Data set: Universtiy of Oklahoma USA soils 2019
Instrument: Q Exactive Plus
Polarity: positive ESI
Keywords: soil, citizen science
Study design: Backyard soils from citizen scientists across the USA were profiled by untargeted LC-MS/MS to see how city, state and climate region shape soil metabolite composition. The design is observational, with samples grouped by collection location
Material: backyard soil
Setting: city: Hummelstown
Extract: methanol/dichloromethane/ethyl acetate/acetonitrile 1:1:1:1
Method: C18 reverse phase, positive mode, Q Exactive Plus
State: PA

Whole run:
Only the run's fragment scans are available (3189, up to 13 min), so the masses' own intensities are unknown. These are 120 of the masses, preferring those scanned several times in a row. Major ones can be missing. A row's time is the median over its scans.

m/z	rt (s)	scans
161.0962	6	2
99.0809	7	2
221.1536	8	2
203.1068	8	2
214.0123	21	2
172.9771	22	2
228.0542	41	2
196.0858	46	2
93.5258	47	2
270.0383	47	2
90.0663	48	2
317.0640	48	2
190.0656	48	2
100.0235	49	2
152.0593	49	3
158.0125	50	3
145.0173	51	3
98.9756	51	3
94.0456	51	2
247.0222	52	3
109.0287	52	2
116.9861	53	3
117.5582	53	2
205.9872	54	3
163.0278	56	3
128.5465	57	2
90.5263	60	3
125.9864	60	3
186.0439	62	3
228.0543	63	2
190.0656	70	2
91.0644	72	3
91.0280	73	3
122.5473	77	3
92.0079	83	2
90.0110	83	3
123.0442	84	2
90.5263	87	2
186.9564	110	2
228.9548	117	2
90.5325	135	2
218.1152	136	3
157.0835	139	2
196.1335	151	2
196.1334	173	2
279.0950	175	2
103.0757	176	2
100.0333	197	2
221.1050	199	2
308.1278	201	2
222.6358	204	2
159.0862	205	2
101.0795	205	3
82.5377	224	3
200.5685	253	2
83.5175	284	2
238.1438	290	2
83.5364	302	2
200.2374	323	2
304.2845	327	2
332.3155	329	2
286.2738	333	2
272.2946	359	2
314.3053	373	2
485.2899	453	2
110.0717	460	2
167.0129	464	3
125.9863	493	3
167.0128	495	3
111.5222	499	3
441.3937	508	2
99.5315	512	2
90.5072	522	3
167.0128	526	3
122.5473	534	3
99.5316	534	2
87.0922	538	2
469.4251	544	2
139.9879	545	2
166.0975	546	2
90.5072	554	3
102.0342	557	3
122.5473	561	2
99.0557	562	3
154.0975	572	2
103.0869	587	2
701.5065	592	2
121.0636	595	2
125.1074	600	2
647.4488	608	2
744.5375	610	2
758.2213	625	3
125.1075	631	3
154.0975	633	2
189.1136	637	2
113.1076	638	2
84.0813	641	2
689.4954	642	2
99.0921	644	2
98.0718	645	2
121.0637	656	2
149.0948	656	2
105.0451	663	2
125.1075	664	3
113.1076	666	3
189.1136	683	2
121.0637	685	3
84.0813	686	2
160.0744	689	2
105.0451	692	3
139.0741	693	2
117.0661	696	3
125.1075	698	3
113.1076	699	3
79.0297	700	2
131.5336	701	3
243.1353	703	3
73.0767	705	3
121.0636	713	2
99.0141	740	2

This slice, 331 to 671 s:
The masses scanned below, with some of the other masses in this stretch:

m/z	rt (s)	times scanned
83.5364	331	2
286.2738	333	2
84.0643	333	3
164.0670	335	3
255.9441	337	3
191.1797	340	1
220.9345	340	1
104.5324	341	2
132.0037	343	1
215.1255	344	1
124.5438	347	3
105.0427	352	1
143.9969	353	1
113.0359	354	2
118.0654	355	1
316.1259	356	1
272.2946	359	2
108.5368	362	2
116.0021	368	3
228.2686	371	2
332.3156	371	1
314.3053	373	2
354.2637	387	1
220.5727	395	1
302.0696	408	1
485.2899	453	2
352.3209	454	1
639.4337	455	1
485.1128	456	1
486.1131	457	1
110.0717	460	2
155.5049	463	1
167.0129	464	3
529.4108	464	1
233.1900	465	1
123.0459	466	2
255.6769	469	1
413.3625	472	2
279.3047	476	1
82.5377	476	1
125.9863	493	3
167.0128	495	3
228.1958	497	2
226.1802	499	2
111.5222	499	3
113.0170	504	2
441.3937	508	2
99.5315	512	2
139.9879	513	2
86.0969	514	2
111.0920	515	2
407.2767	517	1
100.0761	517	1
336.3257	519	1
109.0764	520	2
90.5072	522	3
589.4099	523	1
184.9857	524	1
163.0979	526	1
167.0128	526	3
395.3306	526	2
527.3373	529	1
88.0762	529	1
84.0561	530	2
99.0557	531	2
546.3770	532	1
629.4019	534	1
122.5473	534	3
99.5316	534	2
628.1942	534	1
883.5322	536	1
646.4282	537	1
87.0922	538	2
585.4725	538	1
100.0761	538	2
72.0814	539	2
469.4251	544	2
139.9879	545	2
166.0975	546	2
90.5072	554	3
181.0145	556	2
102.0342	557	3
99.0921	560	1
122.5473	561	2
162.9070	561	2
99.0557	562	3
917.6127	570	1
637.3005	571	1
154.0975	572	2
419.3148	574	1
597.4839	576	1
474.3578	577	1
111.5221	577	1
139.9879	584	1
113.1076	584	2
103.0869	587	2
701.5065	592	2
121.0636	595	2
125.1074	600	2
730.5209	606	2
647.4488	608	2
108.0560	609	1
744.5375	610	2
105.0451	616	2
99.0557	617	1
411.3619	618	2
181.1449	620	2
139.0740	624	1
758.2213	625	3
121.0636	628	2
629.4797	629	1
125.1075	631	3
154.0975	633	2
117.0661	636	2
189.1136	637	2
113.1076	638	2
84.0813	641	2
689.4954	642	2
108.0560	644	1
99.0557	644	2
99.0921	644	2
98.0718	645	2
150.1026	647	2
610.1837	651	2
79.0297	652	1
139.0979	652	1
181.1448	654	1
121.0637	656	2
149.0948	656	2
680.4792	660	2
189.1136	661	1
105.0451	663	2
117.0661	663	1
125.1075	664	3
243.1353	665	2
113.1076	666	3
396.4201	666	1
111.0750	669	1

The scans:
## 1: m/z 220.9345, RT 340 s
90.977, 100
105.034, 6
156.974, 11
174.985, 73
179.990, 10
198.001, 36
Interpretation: Likely inorganic or metal-containing ion.

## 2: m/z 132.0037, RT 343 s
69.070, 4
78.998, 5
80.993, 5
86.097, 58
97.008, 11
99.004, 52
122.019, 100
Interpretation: Reads as magnesium adduct ion (MgC4H5O2Na+).

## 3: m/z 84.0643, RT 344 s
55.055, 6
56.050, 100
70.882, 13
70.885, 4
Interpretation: No confident formula. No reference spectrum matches.

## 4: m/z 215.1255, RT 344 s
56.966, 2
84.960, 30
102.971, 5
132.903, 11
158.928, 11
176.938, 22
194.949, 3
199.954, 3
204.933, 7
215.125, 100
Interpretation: Likely inorganic or metal-containing ion.

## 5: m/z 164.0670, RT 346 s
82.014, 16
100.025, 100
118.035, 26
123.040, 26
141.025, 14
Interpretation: Reads as magnesium adduct ion (MgC6H10N3O+).

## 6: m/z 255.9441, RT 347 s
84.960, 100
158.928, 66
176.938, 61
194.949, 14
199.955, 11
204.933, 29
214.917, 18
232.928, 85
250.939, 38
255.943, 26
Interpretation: Likely inorganic or metal-containing ion.

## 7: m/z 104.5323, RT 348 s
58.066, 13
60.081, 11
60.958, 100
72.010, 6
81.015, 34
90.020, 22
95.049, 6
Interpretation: No confident formula. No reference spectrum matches.

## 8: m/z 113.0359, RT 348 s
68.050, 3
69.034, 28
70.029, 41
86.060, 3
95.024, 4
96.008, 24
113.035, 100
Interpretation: Tentatively Uracil, O=c1cc[nH]c(=O)[nH]1 (C4H4N2O2, [M+H]+).
Fragment ions: m/z 70.029 C3H4NO+ loss of HNCO; m/z 95.024 C4H3N2O+ loss of H2O; m/z 96.008 C4H2NO2+ loss of NH3; m/z 113.035 C4H5N2O2+ precursor
Possible structures for C4H4N2O2 [M+H]+ (probability): 0.52 Uracil, O=c1cc[nH]c(=O)[nH]1; 0.48 other

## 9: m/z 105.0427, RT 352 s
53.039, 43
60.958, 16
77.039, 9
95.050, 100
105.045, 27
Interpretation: Low-mass fragments fit 53.039 C4H5+. No confident formula. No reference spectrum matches.

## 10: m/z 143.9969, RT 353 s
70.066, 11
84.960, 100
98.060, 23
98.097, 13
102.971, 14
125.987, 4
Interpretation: Likely inorganic or metal-containing ion. A better scan would help confirm this.

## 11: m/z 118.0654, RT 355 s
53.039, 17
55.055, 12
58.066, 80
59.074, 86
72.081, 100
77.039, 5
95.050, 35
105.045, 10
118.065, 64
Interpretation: The ion is C8H8N+.

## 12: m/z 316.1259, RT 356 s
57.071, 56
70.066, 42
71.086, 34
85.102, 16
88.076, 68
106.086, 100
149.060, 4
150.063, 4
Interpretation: Low-mass fragments fit 106.086 C4H12NO2+, 88.076 C4H10NO+, 85.102 C6H13+, 71.086 C5H11+, 70.066 C4H8N+, 57.071 C4H9+. Commonly read as 70.066 (proline immonium), though other structures fit. No confident formula. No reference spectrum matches.

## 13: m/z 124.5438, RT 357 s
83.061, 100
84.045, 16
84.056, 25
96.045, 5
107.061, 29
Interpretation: No confident formula. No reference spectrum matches.

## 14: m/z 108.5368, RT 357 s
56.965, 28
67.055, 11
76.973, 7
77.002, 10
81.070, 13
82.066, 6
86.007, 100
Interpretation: No confident formula. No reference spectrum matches.

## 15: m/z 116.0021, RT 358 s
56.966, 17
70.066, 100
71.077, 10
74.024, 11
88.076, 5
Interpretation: No confident formula. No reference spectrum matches.

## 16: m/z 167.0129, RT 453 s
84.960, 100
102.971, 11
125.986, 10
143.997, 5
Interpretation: Reads as calcium adduct ion (CaC5H7N2O2+).

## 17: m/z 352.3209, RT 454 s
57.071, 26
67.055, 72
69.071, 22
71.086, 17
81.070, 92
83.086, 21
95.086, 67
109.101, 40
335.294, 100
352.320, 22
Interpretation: C22H42NO2+; most likely C22H38O2 as [M+NH4]+. No structure assigned. Likely class: Fatty Acyls.
Fragment ions: m/z 57.071 C4H9+; m/z 67.055 C5H7+; m/z 69.071 C5H9+; m/z 71.086 C5H11+; m/z 81.070 C6H9+; m/z 83.086 C6H11+; m/z 95.086 C7H11+; m/z 109.101 C8H13+; m/z 335.294 C22H39O2+ loss of NH3; m/z 352.320 C22H42NO2+ precursor

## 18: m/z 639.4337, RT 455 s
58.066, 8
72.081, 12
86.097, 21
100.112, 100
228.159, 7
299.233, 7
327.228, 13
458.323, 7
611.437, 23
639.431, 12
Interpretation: C33H59N4O8+; most likely C33H58N4O8 as [M+H]+. No structure assigned. Likely class: Peptidomimetics. A better scan would help confirm this.
Fragment ions: m/z 58.066 C3H8N+; m/z 72.081 C4H10N+; m/z 86.097 C5H12N+; m/z 100.112 C6H14N+; m/z 228.159 C12H22NO3+; m/z 299.233 C16H31N2O3+; m/z 327.228 C17H31N2O4+; m/z 458.323 C23H44N3O6+; m/z 611.437 C32H59N4O7+ loss of CO; m/z 639.431 C33H59N4O8+ precursor
Possible structures for C33H58N4O8 [M+H]+ (probability): 0.27 Sporidesmolide-I, CC(C)CC1N=C(O)C(C(C)C)N=C(O)C(C(C)C)OC(=O)C(CC(C)C)N(C)C(=O)C(C(C)C)N=C(O)C(C(C)C)OC1=O; 0.12 CC(C)CC1NC(=O)C(C(C)C)NC(=O)CC(C)COC(=O)C(CC(C)C)N(C)C(=O)C(C(C)C)NC(=O)C(C(C)C)OC1=O; 0.61 other

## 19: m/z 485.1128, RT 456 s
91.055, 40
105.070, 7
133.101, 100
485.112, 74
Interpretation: Low-mass fragments fit 133.101 C10H13+, 105.070 C8H9+, 91.055 C7H7+. Commonly read as 91.055 (benzyl or tropylium), though other structures fit. Candidate ion formulas, none certain: C17H25O16+ 0.43. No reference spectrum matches.

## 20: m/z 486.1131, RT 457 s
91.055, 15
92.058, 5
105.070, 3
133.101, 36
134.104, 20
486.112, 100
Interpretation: Low-mass fragments fit 133.101 C10H13+, 105.070 C8H9+, 91.055 C7H7+. Commonly read as 91.055 (benzyl or tropylium), though other structures fit. No confident formula. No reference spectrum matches.

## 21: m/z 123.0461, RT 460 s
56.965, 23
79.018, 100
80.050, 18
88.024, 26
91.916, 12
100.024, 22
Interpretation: Low-mass fragments fit 79.018 C5H3O+. No confident formula. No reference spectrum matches.

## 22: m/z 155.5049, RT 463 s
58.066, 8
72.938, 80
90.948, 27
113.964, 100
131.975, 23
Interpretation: Likely inorganic or metal-containing ion.

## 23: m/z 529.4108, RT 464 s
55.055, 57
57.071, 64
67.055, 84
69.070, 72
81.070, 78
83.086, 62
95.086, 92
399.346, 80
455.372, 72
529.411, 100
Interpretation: Tentative composition C30H57O7+.
Fragment ions: m/z 55.055 C4H7+; m/z 57.071 C4H9+; m/z 67.055 C5H7+; m/z 69.070 C5H9+; m/z 81.070 C6H9+; m/z 83.086 C6H11+; m/z 95.086 C7H11+; m/z 399.346 C24H47O4+; m/z 455.372 C27H51O5+ loss of C3H6O2; m/z 529.411 C30H57O7+ precursor

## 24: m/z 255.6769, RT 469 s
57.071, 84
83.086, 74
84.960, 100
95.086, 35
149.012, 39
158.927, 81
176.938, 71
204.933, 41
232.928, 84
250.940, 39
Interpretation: No confident formula. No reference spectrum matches.

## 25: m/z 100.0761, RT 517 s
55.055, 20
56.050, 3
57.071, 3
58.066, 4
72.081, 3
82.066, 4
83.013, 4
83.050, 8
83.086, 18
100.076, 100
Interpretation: C5H10NO+; most likely C5H9NO as [M+H]+. No structure assigned.
Fragment ions: m/z 55.055 C4H7+ loss of CH3NO; m/z 56.050 C3H6N+ loss of C2H4O; m/z 57.071 C4H9+ loss of HNCO; m/z 58.066 C3H8N+ loss of C2H2O; m/z 72.081 C4H10N+ loss of CO; m/z 82.066 C5H8N+ loss of H2O; m/z 83.050 C5H7O+ loss of NH3; m/z 100.076 C5H10NO+ precursor

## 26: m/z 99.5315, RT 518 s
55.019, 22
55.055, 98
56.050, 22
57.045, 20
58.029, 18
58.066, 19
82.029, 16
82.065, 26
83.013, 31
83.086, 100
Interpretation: No confident formula. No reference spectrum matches.

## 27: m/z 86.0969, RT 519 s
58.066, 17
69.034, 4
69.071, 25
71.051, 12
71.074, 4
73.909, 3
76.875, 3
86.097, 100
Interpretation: C5H12N+; most likely C5H11N as [M+H]+. No structure assigned.
Fragment ions: m/z 58.066 C3H8N+ loss of C2H4; m/z 69.071 C5H9+ loss of NH3; m/z 86.097 C5H12N+ precursor
Possible structures for C5H11N [M+H]+ (probability): 0.18 2-ethyl-3-methylaziridine, CCC1NC1C; 0.13 2-ethyl-2-methylaziridine, CCC1(C)CN1; 0.12 Piperidine, C1CCNCC1; 0.09 3-methylbut-3-en-2-amine, C=C(C)C(C)N; 0.08 3-methylbut-1-en-1-amine, CC(C)C=CN; 0.40 other

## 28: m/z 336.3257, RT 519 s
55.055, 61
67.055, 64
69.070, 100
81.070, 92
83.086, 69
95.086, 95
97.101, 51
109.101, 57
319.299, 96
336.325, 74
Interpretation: A weak lead: FA 22:2 amide, C22H41NO, [M+H]+.
Fragment ions: m/z 55.055 C4H7+; m/z 67.055 C5H7+; m/z 69.070 C5H9+; m/z 81.070 C6H9+; m/z 83.086 C6H11+; m/z 95.086 C7H11+; m/z 97.101 C7H13+; m/z 109.101 C8H13+; m/z 319.299 C22H39O+ loss of NH3; m/z 336.325 C22H42NO+ precursor

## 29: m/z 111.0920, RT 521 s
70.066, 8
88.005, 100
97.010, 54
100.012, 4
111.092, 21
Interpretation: The ion is C6H11N2+. A better scan would help confirm this. Much of the strong signal is not assigned to this ion.

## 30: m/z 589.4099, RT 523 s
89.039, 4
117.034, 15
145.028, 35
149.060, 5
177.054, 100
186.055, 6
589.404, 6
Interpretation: Tentative composition C35H57O7+.
Fragment ions: m/z 89.039 C7H5+; m/z 117.034 C8H5O+; m/z 145.028 C9H5O2+; m/z 149.060 C9H9O2+; m/z 177.054 C10H9O3+; m/z 589.404 C35H57O7+ precursor

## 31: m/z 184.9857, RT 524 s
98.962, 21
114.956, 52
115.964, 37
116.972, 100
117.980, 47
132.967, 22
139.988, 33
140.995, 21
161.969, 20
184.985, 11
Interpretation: Likely inorganic or metal-containing ion.

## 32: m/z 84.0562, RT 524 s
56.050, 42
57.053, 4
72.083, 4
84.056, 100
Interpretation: Tentative composition C3H6N3+. A better scan would help confirm this.

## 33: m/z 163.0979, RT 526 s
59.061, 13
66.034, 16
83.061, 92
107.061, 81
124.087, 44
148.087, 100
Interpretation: The ion is C8H11N4+.
Fragment ions: m/z 59.061 C2H7N2+; m/z 66.034 C4H4N+ loss of C4H7N3; m/z 83.061 C4H7N2+ loss of C4H4N2; m/z 107.061 C6H7N2+ loss of C2H4N2; m/z 124.087 C6H10N3+ loss of C2HN

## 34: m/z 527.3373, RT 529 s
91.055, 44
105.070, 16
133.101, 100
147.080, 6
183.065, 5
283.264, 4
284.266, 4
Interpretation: Tentative composition C32H47O6+.
Fragment ions: m/z 91.055 C7H7+; m/z 105.070 C8H9+; m/z 133.101 C10H13+; m/z 147.080 C10H11O+; m/z 183.065 C9H11O4+; m/z 283.264 C18H35O2+

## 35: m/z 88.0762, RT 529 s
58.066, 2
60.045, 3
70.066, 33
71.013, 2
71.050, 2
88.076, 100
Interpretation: C4H10NO+; most likely C4H9NO as [M+H]+. No structure assigned.
Fragment ions: m/z 58.066 C3H8N+ loss of CH2O; m/z 60.045 C2H6NO+ loss of C2H4; m/z 70.066 C4H8N+ loss of H2O; m/z 71.050 C4H7O+ loss of NH3; m/z 88.076 C4H10NO+ precursor
Possible structures for C4H9NO [M+H]+ (probability): 0.06 2-methylazetidin-2-ol, CC1(O)CCN1; 0.05 3-aminobut-3-en-2-ol, C=C(N)C(C)O; 0.03 1-imino-2-methylpropan-2-ol, CC(C)(O)C=N; 0.86 other

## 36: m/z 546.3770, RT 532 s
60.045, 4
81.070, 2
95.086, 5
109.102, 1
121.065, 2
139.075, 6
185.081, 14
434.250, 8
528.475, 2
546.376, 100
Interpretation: Low-mass fragments fit 109.102 C8H13+, 95.086 C7H11+, 81.070 C6H9+, 60.045 C2H6NO+. No confident formula. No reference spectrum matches.

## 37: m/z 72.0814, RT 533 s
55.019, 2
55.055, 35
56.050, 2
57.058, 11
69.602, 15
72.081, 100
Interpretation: Tentative composition C4H10N+.
Fragment ions: m/z 55.055 C4H7+ loss of NH3; m/z 56.050 C3H6N+ loss of CH4; m/z 72.081 C4H10N+ precursor

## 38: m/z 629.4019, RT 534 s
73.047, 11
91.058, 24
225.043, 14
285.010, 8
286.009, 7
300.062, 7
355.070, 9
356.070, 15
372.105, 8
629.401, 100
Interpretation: The ion is C35H58NaO8+. This ion alone may not settle the call.

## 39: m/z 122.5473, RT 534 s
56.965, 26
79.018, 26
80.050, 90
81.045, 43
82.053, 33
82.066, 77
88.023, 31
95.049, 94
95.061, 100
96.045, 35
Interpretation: No confident formula. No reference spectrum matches.

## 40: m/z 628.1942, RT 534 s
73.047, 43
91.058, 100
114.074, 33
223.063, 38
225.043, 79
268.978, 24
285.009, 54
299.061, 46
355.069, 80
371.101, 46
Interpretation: Likely siloxane background ion.

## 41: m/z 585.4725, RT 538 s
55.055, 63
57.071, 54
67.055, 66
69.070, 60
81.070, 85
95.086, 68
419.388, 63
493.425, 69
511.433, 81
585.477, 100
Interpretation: Tentative composition C34H65O7+.
Fragment ions: m/z 55.055 C4H7+; m/z 57.071 C4H9+; m/z 67.055 C5H7+; m/z 69.070 C5H9+; m/z 81.070 C6H9+; m/z 95.086 C7H11+; m/z 419.388 C28H51O2+; m/z 493.425 C31H57O4+ loss of C3H8O3; m/z 511.433 C31H59O5+ loss of C3H6O2; m/z 585.477 C34H65O7+ precursor

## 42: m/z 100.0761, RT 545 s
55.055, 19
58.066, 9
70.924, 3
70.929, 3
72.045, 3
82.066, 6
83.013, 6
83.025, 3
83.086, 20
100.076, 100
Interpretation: The ion is C5H10NO+.
Fragment ions: m/z 55.055 C4H7+ loss of CH3NO; m/z 58.066 C3H8N+ loss of C2H2O; m/z 72.045 C3H6NO+ loss of C2H4; m/z 82.066 C5H8N+ loss of H2O; m/z 100.076 C5H10NO+ precursor

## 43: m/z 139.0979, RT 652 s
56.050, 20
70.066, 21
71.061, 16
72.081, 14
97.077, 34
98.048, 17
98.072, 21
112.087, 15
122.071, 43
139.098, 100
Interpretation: The ion is C6H11N4+.
Fragment ions: m/z 56.050 C3H6N+ loss of C3H5N3; m/z 70.066 C4H8N+ loss of C2H3N3; m/z 71.061 C3H7N2+ loss of C3H4N2; m/z 72.081 C4H10N+ loss of C2HN3; m/z 97.077 C5H9N2+ loss of CH2N2; m/z 98.072 C4H8N3+ loss of C2H3N; m/z 112.087 C5H10N3+ loss of HCN; m/z 122.071 C6H8N3+ loss of NH3; m/z 139.098 C6H11N4+ precursor

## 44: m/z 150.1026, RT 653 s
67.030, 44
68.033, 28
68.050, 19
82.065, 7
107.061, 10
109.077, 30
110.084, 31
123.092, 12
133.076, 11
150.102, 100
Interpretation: The ion is C8H12N3+.
Fragment ions: m/z 67.030 C3H3N2+ loss of C5H9N; m/z 68.050 C4H6N+ loss of C4H6N2; m/z 82.065 C5H8N+ loss of C3H4N2; m/z 107.061 C6H7N2+ loss of C2H5N; m/z 109.077 C6H9N2+ loss of C2H3N; m/z 123.092 C7H11N2+ loss of HCN; m/z 133.076 C8H9N2+ loss of NH3; m/z 150.102 C8H12N3+ precursor

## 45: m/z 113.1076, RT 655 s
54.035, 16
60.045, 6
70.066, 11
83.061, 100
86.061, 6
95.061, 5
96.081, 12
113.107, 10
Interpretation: C6H13N2+; most likely C6H12N2 as [M+H]+. No structure assigned.
Fragment ions: m/z 54.035 C3H4N+ loss of C3H9N; m/z 70.066 C4H8N+ loss of C2H5N; m/z 83.061 C4H7N2+ loss of C2H6; m/z 96.081 C6H10N+ loss of NH3; m/z 113.107 C6H13N2+ precursor

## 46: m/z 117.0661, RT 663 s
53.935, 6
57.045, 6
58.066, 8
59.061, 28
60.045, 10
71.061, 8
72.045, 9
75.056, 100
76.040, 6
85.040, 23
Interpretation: C4H9N2O2+; most likely C4H8N2O2 as [M+H]+. No structure assigned.
Fragment ions: m/z 57.045 C2H5N2+ loss of C2H4O2; m/z 58.066 C3H8N+ loss of CHNO2; m/z 59.061 C2H7N2+ loss of C2H2O2; m/z 60.045 C2H6NO+ loss of C2H3NO; m/z 71.061 C3H7N2+ loss of CH2O2; m/z 72.045 C3H6NO+ loss of CH3NO; m/z 75.056 C2H7N2O+ loss of C2H2O; m/z 76.040 C2H6NO2+ loss of C2H3N; m/z 85.040 C3H5N2O+ loss of CH4O
Possible structures for C4H8N2O2 [M+H]+ (probability): 0.13 CC(=O)NNC(C)=O; 0.04 N-Acetylglycinamide, CC(=O)NCC(N)=O; 0.83 other

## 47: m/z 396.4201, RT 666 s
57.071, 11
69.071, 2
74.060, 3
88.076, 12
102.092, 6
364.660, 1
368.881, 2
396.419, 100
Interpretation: C26H54NO+; most likely C26H53NO as [M+H]+. No structure assigned.
Fragment ions: m/z 57.071 C4H9+; m/z 69.071 C5H9+; m/z 74.060 C3H8NO+; m/z 88.076 C4H10NO+; m/z 102.092 C5H12NO+; m/z 396.419 C26H54NO+ precursor
Possible structures for C26H53NO [M+H]+ (probability): 0.16 N-octadecyloctanamide, CCCCCCCCCCCCCCCCCCNC(=O)CCCCCCC; 0.05 Hexacosanamide, CCCCCCCCCCCCCCCCCCCCCCCCCC(N)=O; 0.79 other

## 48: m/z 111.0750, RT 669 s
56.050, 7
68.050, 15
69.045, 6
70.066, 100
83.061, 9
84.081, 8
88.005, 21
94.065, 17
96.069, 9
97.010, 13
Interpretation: No confident formula. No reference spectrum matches.

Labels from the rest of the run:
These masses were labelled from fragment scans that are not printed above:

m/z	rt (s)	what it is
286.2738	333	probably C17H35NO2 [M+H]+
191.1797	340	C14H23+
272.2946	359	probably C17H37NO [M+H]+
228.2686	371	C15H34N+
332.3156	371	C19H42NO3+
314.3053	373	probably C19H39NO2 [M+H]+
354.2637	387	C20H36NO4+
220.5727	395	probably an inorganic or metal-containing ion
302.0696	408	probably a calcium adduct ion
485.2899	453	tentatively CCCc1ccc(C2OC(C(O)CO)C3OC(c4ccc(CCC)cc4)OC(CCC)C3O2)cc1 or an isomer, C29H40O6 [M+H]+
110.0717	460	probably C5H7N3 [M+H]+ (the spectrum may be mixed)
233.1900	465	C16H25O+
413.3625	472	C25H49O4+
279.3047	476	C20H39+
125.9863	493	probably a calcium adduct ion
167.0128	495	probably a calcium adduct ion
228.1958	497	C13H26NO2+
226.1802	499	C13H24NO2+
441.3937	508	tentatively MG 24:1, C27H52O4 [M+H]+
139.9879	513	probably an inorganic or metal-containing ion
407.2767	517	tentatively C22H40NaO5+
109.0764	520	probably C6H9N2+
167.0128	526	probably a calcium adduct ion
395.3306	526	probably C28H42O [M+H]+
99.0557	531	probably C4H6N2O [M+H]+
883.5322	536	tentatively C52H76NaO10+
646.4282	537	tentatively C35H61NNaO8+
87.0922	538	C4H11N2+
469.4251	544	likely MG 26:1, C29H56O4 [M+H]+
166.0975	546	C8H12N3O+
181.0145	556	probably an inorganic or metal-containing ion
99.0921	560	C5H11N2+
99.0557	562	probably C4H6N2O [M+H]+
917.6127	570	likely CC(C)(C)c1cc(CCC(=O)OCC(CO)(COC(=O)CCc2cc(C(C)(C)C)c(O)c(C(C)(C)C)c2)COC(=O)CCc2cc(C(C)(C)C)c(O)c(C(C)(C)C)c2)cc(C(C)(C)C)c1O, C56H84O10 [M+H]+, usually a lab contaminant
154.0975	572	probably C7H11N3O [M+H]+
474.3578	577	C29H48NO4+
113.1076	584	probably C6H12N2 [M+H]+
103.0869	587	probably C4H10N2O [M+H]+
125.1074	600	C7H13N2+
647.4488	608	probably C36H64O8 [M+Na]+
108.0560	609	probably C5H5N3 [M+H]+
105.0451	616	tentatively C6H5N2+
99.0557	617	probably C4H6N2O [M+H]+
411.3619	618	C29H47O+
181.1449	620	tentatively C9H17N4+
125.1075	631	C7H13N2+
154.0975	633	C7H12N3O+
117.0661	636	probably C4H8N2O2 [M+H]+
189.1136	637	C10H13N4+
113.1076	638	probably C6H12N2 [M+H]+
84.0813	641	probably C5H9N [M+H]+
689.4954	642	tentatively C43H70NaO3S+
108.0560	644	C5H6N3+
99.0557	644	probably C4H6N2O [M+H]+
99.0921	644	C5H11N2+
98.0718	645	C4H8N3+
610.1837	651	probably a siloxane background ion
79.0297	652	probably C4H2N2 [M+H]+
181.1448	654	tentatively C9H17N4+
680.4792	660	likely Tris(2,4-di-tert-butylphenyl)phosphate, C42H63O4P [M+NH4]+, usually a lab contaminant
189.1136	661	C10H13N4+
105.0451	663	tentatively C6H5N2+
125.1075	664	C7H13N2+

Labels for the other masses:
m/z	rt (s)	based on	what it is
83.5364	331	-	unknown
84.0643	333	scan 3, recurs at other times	unknown (perhaps background, or a peak's tail)
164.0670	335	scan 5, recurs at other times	probably a magnesium adduct ion (perhaps background, or a peak's tail)
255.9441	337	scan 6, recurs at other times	probably an inorganic or metal-containing ion (perhaps background, or a peak's tail)
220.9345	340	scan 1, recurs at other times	probably an inorganic or metal-containing ion (perhaps background, or a peak's tail)
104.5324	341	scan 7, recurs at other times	unknown (perhaps background, or a peak's tail)
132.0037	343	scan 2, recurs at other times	probably a magnesium adduct ion (perhaps background, or a peak's tail)
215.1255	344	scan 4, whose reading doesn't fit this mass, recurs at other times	unknown (perhaps background, or a peak's tail)
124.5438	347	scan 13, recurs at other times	unknown (perhaps background, or a peak's tail)
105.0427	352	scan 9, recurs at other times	unknown (perhaps background, or a peak's tail)
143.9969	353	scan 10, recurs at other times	probably an inorganic or metal-containing ion (perhaps background, or a peak's tail)
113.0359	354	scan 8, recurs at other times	tentatively Uracil, C4H4N2O2 [M+H]+ (perhaps background, or a peak's tail)
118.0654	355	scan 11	probably C8H8N+
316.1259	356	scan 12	unknown
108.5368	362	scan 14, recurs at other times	unknown (perhaps background, or a peak's tail)
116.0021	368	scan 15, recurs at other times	unknown (perhaps background, or a peak's tail)
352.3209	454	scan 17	probably C22H38O2 [M+NH4]+
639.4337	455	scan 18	probably C33H58N4O8 [M+H]+
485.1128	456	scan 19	unknown
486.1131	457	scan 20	unknown
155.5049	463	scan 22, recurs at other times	probably an inorganic or metal-containing ion (perhaps background, or a peak's tail)
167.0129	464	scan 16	probably a calcium adduct ion
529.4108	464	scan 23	tentatively C30H57O7+
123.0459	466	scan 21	unknown
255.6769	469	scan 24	unknown
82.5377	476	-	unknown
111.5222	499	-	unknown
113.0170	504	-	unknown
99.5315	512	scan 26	unknown
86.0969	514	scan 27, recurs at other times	probably C5H11N [M+H]+ (perhaps background, or a peak's tail)
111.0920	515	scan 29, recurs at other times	probably C6H11N2+ (the spectrum may be mixed) (perhaps background, or a peak's tail)
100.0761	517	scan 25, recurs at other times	probably C5H9NO [M+H]+ (perhaps background, or a peak's tail)
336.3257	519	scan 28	tentatively FA 22:2 amide, C22H41NO [M+H]+, usually a lab contaminant
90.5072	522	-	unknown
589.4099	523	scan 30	tentatively C35H57O7+
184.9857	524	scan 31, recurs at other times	probably an inorganic or metal-containing ion (perhaps background, or a peak's tail)
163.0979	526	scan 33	C8H11N4+
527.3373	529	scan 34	tentatively C32H47O6+
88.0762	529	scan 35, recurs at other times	probably C4H9NO [M+H]+ (perhaps background, or a peak's tail)
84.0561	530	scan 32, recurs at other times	tentatively C3H6N3+ (perhaps background, or a peak's tail)
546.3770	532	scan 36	unknown
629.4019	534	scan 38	probably C35H58NaO8+
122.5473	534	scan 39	unknown
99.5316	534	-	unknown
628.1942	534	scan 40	probably a siloxane background ion
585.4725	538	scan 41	tentatively C34H65O7+
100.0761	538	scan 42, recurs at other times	C5H10NO+ (perhaps background, or a peak's tail)
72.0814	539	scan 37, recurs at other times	tentatively C4H10N+ (perhaps background, or a peak's tail)
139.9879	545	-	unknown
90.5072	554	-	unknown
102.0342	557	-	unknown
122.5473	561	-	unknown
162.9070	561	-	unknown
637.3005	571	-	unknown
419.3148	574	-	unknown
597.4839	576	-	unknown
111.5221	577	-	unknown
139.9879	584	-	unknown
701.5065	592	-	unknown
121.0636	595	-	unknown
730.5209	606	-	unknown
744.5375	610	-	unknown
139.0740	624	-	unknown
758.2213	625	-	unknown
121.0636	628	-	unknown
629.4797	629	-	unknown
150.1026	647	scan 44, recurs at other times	C8H12N3+ (perhaps background, or a peak's tail)
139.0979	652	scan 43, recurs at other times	C6H11N4+ (perhaps background, or a peak's tail)
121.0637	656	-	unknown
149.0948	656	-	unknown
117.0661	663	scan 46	probably C4H8N2O2 [M+H]+
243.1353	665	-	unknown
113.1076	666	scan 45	probably C6H12N2 [M+H]+
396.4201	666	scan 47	probably C26H53NO [M+H]+
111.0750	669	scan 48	unknown